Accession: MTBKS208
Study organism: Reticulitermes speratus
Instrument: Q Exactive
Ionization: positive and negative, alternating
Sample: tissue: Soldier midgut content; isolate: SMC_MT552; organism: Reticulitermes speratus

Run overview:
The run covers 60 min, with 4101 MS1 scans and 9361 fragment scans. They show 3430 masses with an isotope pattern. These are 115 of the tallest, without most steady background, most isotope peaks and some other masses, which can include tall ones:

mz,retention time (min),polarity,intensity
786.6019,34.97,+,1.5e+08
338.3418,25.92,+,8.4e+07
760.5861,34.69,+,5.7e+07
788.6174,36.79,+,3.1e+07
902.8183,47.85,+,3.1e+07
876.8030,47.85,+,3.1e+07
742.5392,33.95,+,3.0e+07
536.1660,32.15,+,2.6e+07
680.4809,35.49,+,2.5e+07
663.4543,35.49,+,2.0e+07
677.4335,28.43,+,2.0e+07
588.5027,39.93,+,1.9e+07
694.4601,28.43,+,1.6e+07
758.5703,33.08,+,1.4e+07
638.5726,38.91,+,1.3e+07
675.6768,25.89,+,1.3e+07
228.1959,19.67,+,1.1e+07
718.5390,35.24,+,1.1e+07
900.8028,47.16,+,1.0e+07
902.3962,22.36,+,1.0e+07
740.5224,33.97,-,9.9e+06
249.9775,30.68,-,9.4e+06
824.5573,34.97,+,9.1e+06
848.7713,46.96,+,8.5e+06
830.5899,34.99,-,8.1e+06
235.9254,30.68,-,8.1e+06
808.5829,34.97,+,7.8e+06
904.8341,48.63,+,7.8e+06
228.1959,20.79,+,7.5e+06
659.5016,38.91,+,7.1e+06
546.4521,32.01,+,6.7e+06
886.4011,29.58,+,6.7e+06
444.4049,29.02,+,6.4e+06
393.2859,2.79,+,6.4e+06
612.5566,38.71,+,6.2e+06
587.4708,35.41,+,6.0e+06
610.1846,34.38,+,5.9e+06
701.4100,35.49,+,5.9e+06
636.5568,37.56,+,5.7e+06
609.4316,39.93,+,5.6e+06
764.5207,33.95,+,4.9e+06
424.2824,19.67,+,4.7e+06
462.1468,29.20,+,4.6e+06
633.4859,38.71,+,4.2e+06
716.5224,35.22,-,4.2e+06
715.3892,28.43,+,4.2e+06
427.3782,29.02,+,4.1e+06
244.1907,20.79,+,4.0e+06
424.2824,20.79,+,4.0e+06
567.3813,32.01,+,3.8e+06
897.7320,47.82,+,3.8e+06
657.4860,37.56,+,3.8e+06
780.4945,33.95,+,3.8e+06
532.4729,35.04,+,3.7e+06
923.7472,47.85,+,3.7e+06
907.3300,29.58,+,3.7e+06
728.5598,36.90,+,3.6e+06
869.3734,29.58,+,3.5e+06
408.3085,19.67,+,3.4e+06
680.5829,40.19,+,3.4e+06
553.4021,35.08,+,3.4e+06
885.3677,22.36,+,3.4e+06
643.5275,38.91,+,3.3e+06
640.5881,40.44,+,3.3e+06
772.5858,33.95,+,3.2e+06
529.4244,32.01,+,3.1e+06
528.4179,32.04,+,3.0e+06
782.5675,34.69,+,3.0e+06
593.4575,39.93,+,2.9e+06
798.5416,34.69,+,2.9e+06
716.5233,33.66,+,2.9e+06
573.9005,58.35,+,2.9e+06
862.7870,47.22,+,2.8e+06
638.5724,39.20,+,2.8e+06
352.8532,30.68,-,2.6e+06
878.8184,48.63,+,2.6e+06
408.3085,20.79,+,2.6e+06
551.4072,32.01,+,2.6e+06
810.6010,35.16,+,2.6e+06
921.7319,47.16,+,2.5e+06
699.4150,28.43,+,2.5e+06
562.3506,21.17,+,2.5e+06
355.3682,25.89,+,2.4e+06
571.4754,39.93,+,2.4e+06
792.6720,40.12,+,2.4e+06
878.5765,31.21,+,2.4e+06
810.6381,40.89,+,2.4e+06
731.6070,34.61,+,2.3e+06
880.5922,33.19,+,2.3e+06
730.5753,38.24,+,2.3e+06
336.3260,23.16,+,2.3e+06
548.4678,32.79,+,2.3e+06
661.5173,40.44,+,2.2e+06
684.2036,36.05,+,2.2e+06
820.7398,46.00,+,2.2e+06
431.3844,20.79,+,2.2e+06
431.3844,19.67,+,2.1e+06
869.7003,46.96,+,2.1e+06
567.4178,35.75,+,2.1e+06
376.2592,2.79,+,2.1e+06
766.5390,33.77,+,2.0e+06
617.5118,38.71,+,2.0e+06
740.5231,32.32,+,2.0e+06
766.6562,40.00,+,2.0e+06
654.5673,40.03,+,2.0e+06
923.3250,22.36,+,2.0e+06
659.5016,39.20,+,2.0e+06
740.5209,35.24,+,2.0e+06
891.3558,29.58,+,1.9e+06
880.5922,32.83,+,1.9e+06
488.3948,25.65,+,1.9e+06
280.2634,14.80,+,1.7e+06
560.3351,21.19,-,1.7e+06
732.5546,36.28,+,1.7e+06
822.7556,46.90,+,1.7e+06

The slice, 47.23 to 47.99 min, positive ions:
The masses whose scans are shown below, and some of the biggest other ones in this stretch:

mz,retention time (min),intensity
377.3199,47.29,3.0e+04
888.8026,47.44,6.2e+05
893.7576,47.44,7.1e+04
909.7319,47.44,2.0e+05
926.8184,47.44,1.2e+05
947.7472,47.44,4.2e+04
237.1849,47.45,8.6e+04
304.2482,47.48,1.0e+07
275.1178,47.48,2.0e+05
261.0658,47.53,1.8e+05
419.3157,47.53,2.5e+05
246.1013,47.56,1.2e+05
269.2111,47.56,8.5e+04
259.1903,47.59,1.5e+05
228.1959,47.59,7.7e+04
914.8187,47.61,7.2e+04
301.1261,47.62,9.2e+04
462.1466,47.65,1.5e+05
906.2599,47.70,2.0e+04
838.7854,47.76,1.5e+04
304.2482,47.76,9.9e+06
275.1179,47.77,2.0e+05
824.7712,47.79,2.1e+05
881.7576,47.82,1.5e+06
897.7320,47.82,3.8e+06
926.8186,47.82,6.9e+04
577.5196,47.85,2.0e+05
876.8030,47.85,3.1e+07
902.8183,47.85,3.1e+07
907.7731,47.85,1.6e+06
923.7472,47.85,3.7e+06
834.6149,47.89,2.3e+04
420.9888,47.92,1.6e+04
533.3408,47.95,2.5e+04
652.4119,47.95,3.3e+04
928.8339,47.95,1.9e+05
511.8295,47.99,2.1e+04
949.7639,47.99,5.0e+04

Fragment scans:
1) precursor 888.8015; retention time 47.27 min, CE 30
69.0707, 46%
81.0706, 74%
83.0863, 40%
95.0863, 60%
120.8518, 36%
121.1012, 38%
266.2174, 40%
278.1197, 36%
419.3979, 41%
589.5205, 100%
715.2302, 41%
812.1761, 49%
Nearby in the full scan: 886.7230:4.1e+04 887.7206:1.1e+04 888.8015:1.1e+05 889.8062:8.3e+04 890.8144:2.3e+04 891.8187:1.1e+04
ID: Best ion formula, uncertain: C56H106NO6+.
Peak assignments:
  69.0707 C5H9+
  81.0706 C6H9+
  83.0863 C6H11+
  95.0863 C7H11+
  121.1012 C9H13+
  589.5205 C38H69O4+

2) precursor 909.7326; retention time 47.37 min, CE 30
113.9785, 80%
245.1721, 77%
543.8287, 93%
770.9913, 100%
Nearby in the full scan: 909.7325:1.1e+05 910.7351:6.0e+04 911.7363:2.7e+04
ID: Elutes with scan 1, and the two masses fit one molecule, C56H102O6, as [M+NH4]+ there and [M+K]+ here. So this ion is probably C56H102KO6+.

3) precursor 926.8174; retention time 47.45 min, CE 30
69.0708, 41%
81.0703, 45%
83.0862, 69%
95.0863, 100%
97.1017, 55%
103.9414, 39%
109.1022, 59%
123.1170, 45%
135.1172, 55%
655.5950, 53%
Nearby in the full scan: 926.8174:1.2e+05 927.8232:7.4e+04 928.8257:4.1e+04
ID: Likely formula C59H104O6 ([M+NH4]+, ion C59H108NO6+). Estimated probability 0.98. Likely class: Glycerolipids.
Peak assignments:
  69.0708 C5H9+
  81.0703 C6H9+
  83.0862 C6H11+
  95.0863 C7H11+
  97.1017 C7H13+
  109.1022 C8H13+
  123.1170 C9H15+
  135.1172 C10H15+

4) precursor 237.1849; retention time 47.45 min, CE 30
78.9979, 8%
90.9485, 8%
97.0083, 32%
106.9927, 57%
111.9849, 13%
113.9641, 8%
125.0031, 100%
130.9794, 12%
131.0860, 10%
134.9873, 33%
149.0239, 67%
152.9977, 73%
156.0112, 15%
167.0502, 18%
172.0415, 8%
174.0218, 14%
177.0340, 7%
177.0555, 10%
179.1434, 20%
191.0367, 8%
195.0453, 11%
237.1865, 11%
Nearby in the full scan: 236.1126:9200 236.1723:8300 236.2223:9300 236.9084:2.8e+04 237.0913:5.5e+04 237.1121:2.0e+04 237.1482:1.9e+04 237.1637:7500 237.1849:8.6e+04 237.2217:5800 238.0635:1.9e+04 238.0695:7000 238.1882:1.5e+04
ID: Best ion formula, uncertain: C15H25O2+. This spectrum alone may not be enough to confirm it. Some main peaks are unassigned, so the spectrum may be mixed. The spectrum may be mixed.

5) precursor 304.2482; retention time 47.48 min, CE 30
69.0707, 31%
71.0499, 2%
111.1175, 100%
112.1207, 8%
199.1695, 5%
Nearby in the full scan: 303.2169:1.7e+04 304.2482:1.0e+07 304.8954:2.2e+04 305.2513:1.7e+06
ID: [M+NH4]+ of C16H30O4, probably 2,2,4-Trimethyl-1,3-pentadienol diisobutyrate, CC(C)C(=O)OCC(C)(C)C(OC(=O)C(C)C)C(C)C. Estimated probability 0.87. Likely class: Carboxylic acids and derivatives.
Peak assignments:
  69.0707 C5H9+
  111.1175 C8H15+ loss of C8H19NO4
  199.1695 C12H23O2+ loss of C4H11NO2
Ranked candidates for C16H30O4 [M+NH4]+:
  0.87 2,2,4-Trimethyl-1,3-pentadienol diisobutyrate, CC(C)C(=O)OCC(C)(C)C(OC(=O)C(C)C)C(C)C
  0.04 (3-butanoyloxy-2,2,4-trimethylpentyl) butanoate, CCCC(=O)OCC(C)(C)C(OC(=O)CCC)C(C)C
  0.09 not listed

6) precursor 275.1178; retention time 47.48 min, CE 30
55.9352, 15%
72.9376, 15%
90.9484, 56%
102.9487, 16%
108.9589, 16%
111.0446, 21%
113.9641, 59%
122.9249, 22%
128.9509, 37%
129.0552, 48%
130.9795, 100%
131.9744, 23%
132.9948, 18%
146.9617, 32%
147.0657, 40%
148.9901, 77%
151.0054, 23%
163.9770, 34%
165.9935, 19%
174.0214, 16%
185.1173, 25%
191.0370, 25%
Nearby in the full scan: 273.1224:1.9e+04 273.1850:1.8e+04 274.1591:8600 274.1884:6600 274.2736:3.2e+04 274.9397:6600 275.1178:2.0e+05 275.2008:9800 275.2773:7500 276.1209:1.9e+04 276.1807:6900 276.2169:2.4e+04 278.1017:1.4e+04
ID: Likely iron adduct ion: FeC11H25NO3+. Estimated probability 0.91.

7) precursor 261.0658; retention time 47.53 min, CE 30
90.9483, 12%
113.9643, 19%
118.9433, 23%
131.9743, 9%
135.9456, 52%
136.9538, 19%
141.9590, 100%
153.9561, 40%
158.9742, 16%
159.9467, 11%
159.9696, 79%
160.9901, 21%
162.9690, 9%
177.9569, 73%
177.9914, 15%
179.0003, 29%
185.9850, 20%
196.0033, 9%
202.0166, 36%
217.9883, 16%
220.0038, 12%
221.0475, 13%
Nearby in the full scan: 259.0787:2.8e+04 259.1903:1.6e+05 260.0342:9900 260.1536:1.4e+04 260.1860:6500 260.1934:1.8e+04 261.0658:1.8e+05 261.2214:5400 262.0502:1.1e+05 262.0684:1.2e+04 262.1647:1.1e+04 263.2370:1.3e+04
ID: Likely iron adduct ion: FeC9H19NO4+. Estimated probability 0.83.

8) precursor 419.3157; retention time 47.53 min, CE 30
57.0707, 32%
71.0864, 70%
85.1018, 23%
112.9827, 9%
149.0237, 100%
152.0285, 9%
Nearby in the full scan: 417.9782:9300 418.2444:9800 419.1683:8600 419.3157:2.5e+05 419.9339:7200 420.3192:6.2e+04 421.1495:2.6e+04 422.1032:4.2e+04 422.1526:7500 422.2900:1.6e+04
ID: Likely formula C26H42O4 ([M+H]+, ion C26H43O4+). Estimated probability 0.98.
Peak assignments:
  57.0707 C4H9+
  71.0864 C5H11+
  85.1018 C6H13+
  149.0237 C8H5O3+

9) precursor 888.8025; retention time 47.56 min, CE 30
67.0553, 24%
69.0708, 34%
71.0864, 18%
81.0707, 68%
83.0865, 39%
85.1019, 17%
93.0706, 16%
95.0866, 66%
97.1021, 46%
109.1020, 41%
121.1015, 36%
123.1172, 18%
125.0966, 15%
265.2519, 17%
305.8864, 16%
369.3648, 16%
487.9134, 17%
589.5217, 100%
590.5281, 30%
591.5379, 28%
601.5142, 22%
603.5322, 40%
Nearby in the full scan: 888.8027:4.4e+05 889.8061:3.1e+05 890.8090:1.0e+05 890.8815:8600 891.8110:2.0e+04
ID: Likely formula C56H102O6 ([M+NH4]+, ion C56H106NO6+). Estimated probability 0.97. Likely class: Glycerolipids.
Peak assignments:
  67.0553 C5H7+
  69.0708 C5H9+
  71.0864 C5H11+
  81.0707 C6H9+
  83.0865 C6H11+
  85.1019 C6H13+
  93.0706 C7H9+
  95.0866 C7H11+
  97.1021 C7H13+
  109.1020 C8H13+
  121.1015 C9H13+
  123.1172 C9H15+
  125.0966 C8H13O+
  589.5217 C38H69O4+
  590.5281 C38H70O4+•
  591.5379 C38H71O4+

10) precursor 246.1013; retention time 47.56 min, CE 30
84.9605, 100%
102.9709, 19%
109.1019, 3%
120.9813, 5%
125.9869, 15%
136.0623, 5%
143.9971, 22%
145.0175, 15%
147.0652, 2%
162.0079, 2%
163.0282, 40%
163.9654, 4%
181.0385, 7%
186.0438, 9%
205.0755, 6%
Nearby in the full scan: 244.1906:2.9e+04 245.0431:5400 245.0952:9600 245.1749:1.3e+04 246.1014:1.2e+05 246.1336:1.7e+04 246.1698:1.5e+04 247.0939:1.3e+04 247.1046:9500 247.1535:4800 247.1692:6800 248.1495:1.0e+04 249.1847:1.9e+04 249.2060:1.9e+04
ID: Likely calcium adduct ion: CaC9H20NO4+. Estimated probability 0.85.

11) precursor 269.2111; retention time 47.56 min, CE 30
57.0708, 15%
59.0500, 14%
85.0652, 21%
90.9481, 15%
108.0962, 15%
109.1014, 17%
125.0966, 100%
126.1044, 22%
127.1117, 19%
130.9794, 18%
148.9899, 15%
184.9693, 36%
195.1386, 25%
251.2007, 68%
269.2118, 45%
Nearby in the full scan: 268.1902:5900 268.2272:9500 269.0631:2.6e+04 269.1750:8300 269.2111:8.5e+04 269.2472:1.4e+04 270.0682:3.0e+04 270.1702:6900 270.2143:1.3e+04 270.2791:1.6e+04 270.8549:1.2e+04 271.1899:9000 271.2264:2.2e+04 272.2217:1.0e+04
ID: [M+H-H2O]+ of C16H30O4; best candidate, uncertain: 2,2,4-Trimethyl-1,3-pentadienol diisobutyrate, CC(C)C(=O)OCC(C)(C)C(OC(=O)C(C)C)C(C)C. This ion alone may not settle the call. Estimated probability 0.54.
Peak assignments:
  57.0708 C4H9+
  59.0500 C3H7O+
  85.0652 C5H9O+ loss of C11H20O2
  109.1014 C8H13+ loss of C8H16O3
  125.0966 C8H13O+ loss of C8H16O2
  127.1117 C8H15O+ loss of C8H14O2
  195.1386 C12H19O2+ loss of C4H10O
  251.2007 C16H27O2+ loss of H2O
  269.2118 C16H29O3+ precursor

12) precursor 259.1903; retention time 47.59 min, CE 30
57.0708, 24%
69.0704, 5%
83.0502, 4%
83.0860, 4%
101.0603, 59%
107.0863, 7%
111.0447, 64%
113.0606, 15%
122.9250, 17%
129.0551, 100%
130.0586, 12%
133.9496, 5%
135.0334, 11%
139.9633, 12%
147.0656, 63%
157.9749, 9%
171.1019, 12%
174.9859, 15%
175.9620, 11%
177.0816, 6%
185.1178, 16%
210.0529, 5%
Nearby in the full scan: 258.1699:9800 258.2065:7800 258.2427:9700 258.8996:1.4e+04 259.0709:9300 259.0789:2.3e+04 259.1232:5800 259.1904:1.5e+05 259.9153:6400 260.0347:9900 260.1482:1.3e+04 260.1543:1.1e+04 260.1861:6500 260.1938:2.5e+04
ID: [M+H]+ of C14H26O4; best candidate, uncertain: dibutyladipate, CCCCOC(=O)CCCCC(=O)OCCCC. Estimated probability 0.54. Likely class: Fatty Acyls.
Peak assignments:
  57.0708 C4H9+
  69.0704 C5H9+ loss of C9H18O4
  83.0860 C6H11+ loss of C8H16O4
  101.0603 C5H9O2+ loss of C9H18O2
  107.0863 C8H11+
  111.0447 C6H7O2+
  113.0606 C6H9O2+ loss of C8H18O2
  129.0551 C6H9O3+ loss of C8H18O
  147.0656 C6H11O4+ loss of C8H16
  171.1019 C9H15O3+ loss of C5H12O
  185.1178 C10H17O3+ loss of C4H10O
Ranked candidates for C14H26O4 [M+H]+:
  0.54 dibutyladipate, CCCCOC(=O)CCCCC(=O)OCCCC
  0.19 Diisobutyl adipate, CC(C)COC(=O)CCCCC(=O)OCC(C)C
  0.27 not listed

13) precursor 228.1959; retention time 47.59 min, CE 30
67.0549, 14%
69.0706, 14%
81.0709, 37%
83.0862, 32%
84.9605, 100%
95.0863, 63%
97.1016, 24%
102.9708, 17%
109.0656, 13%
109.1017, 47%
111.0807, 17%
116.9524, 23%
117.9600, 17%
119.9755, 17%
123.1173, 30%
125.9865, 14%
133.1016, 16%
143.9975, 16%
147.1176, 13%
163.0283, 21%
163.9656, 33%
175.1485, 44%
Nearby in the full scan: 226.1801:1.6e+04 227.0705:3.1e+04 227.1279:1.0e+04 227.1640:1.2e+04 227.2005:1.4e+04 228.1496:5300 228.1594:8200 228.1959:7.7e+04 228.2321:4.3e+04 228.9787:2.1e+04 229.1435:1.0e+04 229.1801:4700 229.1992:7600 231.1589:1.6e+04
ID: Ion formula C13H26NO2+; adduct and structure open. Estimated probability 1.00. The spectrum may be mixed.
Peak assignments:
  67.0549 C5H7+ loss of C8H19NO2
  69.0706 C5H9+ loss of C8H17NO2
  81.0709 C6H9+ loss of C7H17NO2
  83.0862 C6H11+ loss of C7H15NO2
  95.0863 C7H11+ loss of C6H15NO2
  97.1016 C7H13+ loss of C6H13NO2
  109.0656 C7H9O+
  109.1017 C8H13+ loss of C5H13NO2
  111.0807 C7H11O+ loss of C6H15NO
  123.1173 C9H15+ loss of C4H11NO2
  133.1016 C10H13+
  147.1176 C11H15+
  175.1485 C13H19+ loss of 2 H2O + NH3

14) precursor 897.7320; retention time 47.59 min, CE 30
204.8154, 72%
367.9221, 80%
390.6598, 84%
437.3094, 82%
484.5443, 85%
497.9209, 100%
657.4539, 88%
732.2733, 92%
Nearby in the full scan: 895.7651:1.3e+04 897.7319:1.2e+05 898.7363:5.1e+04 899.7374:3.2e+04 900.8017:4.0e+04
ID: Ion formula C55H102KO6+; adduct and structure open. This ion alone may not settle the call. Some main peaks are unassigned, so the spectrum may be mixed.

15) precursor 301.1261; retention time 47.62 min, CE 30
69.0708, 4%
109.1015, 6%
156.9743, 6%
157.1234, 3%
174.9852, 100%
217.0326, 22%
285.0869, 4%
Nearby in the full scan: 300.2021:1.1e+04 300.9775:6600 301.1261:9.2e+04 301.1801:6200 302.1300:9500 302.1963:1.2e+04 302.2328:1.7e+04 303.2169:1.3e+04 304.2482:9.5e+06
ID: Tentative formulas, best first: C12H22NaO7+, score 0.22; C18H21O2S+, score 0.14. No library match.

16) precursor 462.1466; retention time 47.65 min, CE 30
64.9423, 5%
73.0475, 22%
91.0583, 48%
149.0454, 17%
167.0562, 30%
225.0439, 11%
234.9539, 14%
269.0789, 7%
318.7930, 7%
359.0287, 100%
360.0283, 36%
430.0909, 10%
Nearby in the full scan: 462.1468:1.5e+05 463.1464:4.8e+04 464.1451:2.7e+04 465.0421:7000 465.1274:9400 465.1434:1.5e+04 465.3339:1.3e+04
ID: Reads as siloxane background ion. Estimated probability 0.95.

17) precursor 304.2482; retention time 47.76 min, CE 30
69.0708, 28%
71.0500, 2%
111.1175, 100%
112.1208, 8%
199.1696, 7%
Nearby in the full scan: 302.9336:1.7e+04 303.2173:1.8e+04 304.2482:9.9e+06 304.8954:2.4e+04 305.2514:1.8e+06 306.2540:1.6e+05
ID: [M+NH4]+ of C16H30O4, probably 2,2,4-Trimethyl-1,3-pentadienol diisobutyrate, CC(C)C(=O)OCC(C)(C)C(OC(=O)C(C)C)C(C)C. Estimated probability 0.87.
Peak assignments:
  69.0708 C5H9+
  111.1175 C8H15+ loss of C8H19NO4
  199.1696 C12H23O2+ loss of C4H11NO2
Ranked candidates for C16H30O4 [M+NH4]+:
  0.87 2,2,4-Trimethyl-1,3-pentadienol diisobutyrate, CC(C)C(=O)OCC(C)(C)C(OC(=O)C(C)C)C(C)C
  0.04 (3-butanoyloxy-2,2,4-trimethylpentyl) butanoate, CCCC(=O)OCC(C)(C)C(OC(=O)CCC)C(C)C
  0.09 not listed

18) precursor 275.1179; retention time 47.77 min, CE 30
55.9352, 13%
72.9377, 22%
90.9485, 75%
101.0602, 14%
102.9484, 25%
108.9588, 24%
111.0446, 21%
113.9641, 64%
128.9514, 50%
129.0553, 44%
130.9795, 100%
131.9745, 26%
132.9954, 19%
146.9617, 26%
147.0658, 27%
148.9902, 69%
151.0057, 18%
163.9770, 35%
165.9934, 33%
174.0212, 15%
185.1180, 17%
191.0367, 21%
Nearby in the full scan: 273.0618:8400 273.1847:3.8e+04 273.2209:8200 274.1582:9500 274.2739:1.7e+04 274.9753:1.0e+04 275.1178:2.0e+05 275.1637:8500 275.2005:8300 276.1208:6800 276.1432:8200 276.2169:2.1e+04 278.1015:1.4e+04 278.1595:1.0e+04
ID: Likely iron adduct ion: FeC11H25NO3+. Estimated probability 0.91.

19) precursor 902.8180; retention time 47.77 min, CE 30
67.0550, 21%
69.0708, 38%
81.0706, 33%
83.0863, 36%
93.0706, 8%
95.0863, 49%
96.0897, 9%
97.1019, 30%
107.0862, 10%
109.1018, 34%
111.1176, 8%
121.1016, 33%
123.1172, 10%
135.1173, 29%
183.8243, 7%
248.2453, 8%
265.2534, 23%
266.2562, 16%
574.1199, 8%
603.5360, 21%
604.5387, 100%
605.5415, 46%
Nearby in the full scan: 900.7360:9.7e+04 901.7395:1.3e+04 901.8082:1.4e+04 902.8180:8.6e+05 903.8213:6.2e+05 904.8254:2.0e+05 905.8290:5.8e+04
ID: triacylglycerol; TG 54:3; C57H104O6; [M+NH4]+. Only the total of carbons and double bonds is known.
Peak assignments:
  67.0550 C5H7+
  69.0708 C5H9+
  81.0706 C6H9+
  83.0863 C6H11+
  93.0706 C7H9+
  95.0863 C7H11+
  97.1019 C7H13+
  107.0862 C8H11+
  109.1018 C8H13+
  111.1176 C8H15+
  121.1016 C9H13+
  123.1172 C9H15+
  135.1173 C10H15+
  265.2534 C18H33O+
  603.5360 C39H71O4+

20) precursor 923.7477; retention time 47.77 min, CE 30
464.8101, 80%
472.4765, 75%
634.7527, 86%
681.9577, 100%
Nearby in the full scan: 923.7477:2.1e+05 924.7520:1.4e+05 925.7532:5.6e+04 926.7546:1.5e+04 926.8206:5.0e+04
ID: Appears at about the same time as scan 19, and together they fit one molecule, C57H104O6, as [M+NH4]+ there and [M+K]+ here. That would make the ion C57H104KO6+.

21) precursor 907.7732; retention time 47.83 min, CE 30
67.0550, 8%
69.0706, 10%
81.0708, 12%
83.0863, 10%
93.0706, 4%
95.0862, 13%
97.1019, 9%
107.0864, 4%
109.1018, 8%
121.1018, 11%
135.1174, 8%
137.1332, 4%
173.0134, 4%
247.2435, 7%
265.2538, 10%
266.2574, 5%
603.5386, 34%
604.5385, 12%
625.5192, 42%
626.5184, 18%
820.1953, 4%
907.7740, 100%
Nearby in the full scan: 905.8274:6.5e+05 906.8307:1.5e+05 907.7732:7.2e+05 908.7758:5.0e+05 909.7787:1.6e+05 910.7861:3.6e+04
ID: Comes out with scan 19, and the two masses fit one molecule, C57H104O6, as [M+NH4]+ there and [M+Na]+ here. [M+Na]+ of C57H104O6. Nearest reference: TG 54:3; the fit is partial. Sum composition; the individual chains are not resolved. Belongs to triacylglycerol.
Peak assignments:
  69.0706 C5H9+
  81.0708 C6H9+
  83.0863 C6H11+
  93.0706 C7H9+
  95.0862 C7H11+
  97.1019 C7H13+
  107.0864 C8H11+
  109.1018 C8H13+
  121.1018 C9H13+
  135.1174 C10H15+
  137.1332 C10H17+
  247.2435 C18H31+
  265.2538 C18H33O+
  907.7740 C57H104NaO6+ precursor

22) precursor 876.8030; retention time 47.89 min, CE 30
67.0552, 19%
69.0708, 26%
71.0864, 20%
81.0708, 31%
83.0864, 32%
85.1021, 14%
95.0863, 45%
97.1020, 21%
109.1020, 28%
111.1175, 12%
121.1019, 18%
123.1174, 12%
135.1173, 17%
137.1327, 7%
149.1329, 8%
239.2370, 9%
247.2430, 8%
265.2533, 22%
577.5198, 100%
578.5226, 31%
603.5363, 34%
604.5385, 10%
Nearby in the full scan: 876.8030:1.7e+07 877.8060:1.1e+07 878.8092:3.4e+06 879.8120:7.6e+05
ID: This mass peaks at the same time as that of scan 14, and together they fit one molecule, C55H102O6, as [M+K]+ there and [M+NH4]+ here. Level 3: TG 52:2 | C55H102O6 | [M+NH4]+.
Peak assignments:
  67.0552 C5H7+
  69.0708 C5H9+
  71.0864 C5H11+
  81.0708 C6H9+
  83.0864 C6H11+
  85.1021 C6H13+
  95.0863 C7H11+
  97.1020 C7H13+
  109.1020 C8H13+
  111.1175 C8H15+
  121.1019 C9H13+
  123.1174 C9H15+
  135.1173 C10H15+
  137.1327 C10H17+
  149.1329 C11H17+
  239.2370 C16H31O+
  247.2430 C18H31+
  265.2533 C18H33O+
  577.5198 C37H69O4+
  603.5363 C39H71O4+

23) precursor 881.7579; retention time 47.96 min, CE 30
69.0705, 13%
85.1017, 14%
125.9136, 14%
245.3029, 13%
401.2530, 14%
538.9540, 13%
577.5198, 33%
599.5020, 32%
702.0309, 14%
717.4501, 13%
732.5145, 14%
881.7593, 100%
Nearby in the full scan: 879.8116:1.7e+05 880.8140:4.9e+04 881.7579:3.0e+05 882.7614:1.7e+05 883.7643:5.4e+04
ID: Appears at about the same time as scan 22, and the two masses fit one molecule, C55H102O6, as [M+NH4]+ there and [M+Na]+ here. The ion is then C55H102NaO6+.

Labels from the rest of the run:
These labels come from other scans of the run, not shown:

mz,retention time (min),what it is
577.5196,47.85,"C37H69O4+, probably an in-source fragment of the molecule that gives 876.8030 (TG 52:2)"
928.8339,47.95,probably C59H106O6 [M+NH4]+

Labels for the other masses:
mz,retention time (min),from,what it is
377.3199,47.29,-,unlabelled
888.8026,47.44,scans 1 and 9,probably C56H102O6 [M+NH4]+
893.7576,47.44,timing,probably [M+Na]+ of the molecule that gives 888.8026 (C56H102O6)
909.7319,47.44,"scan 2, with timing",probably [M+K]+ of the molecule that gives 888.8026 (C56H102O6)
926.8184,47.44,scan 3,probably C59H104O6 [M+NH4]+
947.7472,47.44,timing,probably [M+K]+ of the molecule that gives 926.8184 (C59H104O6)
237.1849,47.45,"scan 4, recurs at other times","tentatively C15H25O2+ (the spectrum may be mixed) (perhaps background, or a peak's tail)"
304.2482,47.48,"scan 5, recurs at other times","likely 2,2,4-Trimethyl-1,3-pentadienol diisobutyrate, C16H30O4 [M+NH4]+, usually a lab contaminant (perhaps background, or a peak's tail)"
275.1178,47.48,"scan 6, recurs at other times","probably an iron adduct ion (perhaps background, or a peak's tail)"
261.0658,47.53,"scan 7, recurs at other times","probably an iron adduct ion (perhaps background, or a peak's tail)"
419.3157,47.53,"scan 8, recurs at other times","probably C26H42O4 [M+H]+ (perhaps background, or a peak's tail)"
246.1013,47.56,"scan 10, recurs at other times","probably a calcium adduct ion (perhaps background, or a peak's tail)"
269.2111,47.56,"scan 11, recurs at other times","tentatively 2,2,4-Trimethyl-1,3-pentadienol diisobutyrate, C16H30O4 [M+H-H2O]+, usually a lab contaminant (perhaps background, or a peak's tail)"
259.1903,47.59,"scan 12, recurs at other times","tentatively dibutyladipate, C14H26O4 [M+H]+, usually a lab contaminant (perhaps background, or a peak's tail)"
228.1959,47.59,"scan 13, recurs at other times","C13H26NO2+ (the spectrum may be mixed) (perhaps background, or a peak's tail)"
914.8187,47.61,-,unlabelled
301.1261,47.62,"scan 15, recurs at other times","unlabelled (perhaps background, or a peak's tail)"
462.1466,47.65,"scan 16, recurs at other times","probably a siloxane background ion (perhaps background, or a peak's tail)"
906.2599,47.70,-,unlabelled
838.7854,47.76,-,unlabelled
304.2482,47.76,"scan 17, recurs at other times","likely 2,2,4-Trimethyl-1,3-pentadienol diisobutyrate, C16H30O4 [M+NH4]+, usually a lab contaminant (perhaps background, or a peak's tail)"
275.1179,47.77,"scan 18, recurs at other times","probably an iron adduct ion (perhaps background, or a peak's tail)"
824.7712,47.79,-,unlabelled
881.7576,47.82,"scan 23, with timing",probably [M+Na]+ of the molecule that gives 876.8030 (TG 52:2)
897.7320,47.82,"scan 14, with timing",probably [M+K]+ of the molecule that gives 876.8030 (TG 52:2)
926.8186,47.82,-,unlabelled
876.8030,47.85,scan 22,"TG 52:2, C55H102O6 [M+NH4]+"
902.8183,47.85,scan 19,"TG 54:3, C57H104O6 [M+NH4]+"
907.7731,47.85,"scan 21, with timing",probably [M+Na]+ of the molecule that gives 902.8183 (TG 54:3)
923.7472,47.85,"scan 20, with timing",probably [M+K]+ of the molecule that gives 902.8183 (TG 54:3)
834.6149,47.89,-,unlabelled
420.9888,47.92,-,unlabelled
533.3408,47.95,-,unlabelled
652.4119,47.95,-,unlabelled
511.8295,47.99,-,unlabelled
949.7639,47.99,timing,probably [M+K]+ of the molecule that gives 928.8339 (C59H106O6)

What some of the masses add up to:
- At 47.44 min, 3 masses probably come from one molecule, C56H102O6: 888.8026 [M+NH4]+, 893.7576 [M+Na]+ and 909.7319 [M+K]+.
- At 47.44 min, 2 masses probably come from one molecule, C59H104O6: 926.8184 [M+NH4]+ and 947.7472 [M+K]+.
- At 47.85 min, 3 masses probably come from one molecule, TG 54:3 (C57H104O6): 902.8183 [M+NH4]+, 907.7731 [M+Na]+ and 923.7472 [M+K]+.
- At 47.85 min, 4 masses probably come from one molecule, TG 52:2 (C55H102O6): 876.8030 [M+NH4]+, 881.7576 [M+Na]+, 897.7320 [M+K]+ and 577.5196 fragment.
- At 47.95 min, 2 masses probably come from one molecule, C59H106O6: 928.8339 [M+NH4]+ and 949.7639 [M+K]+.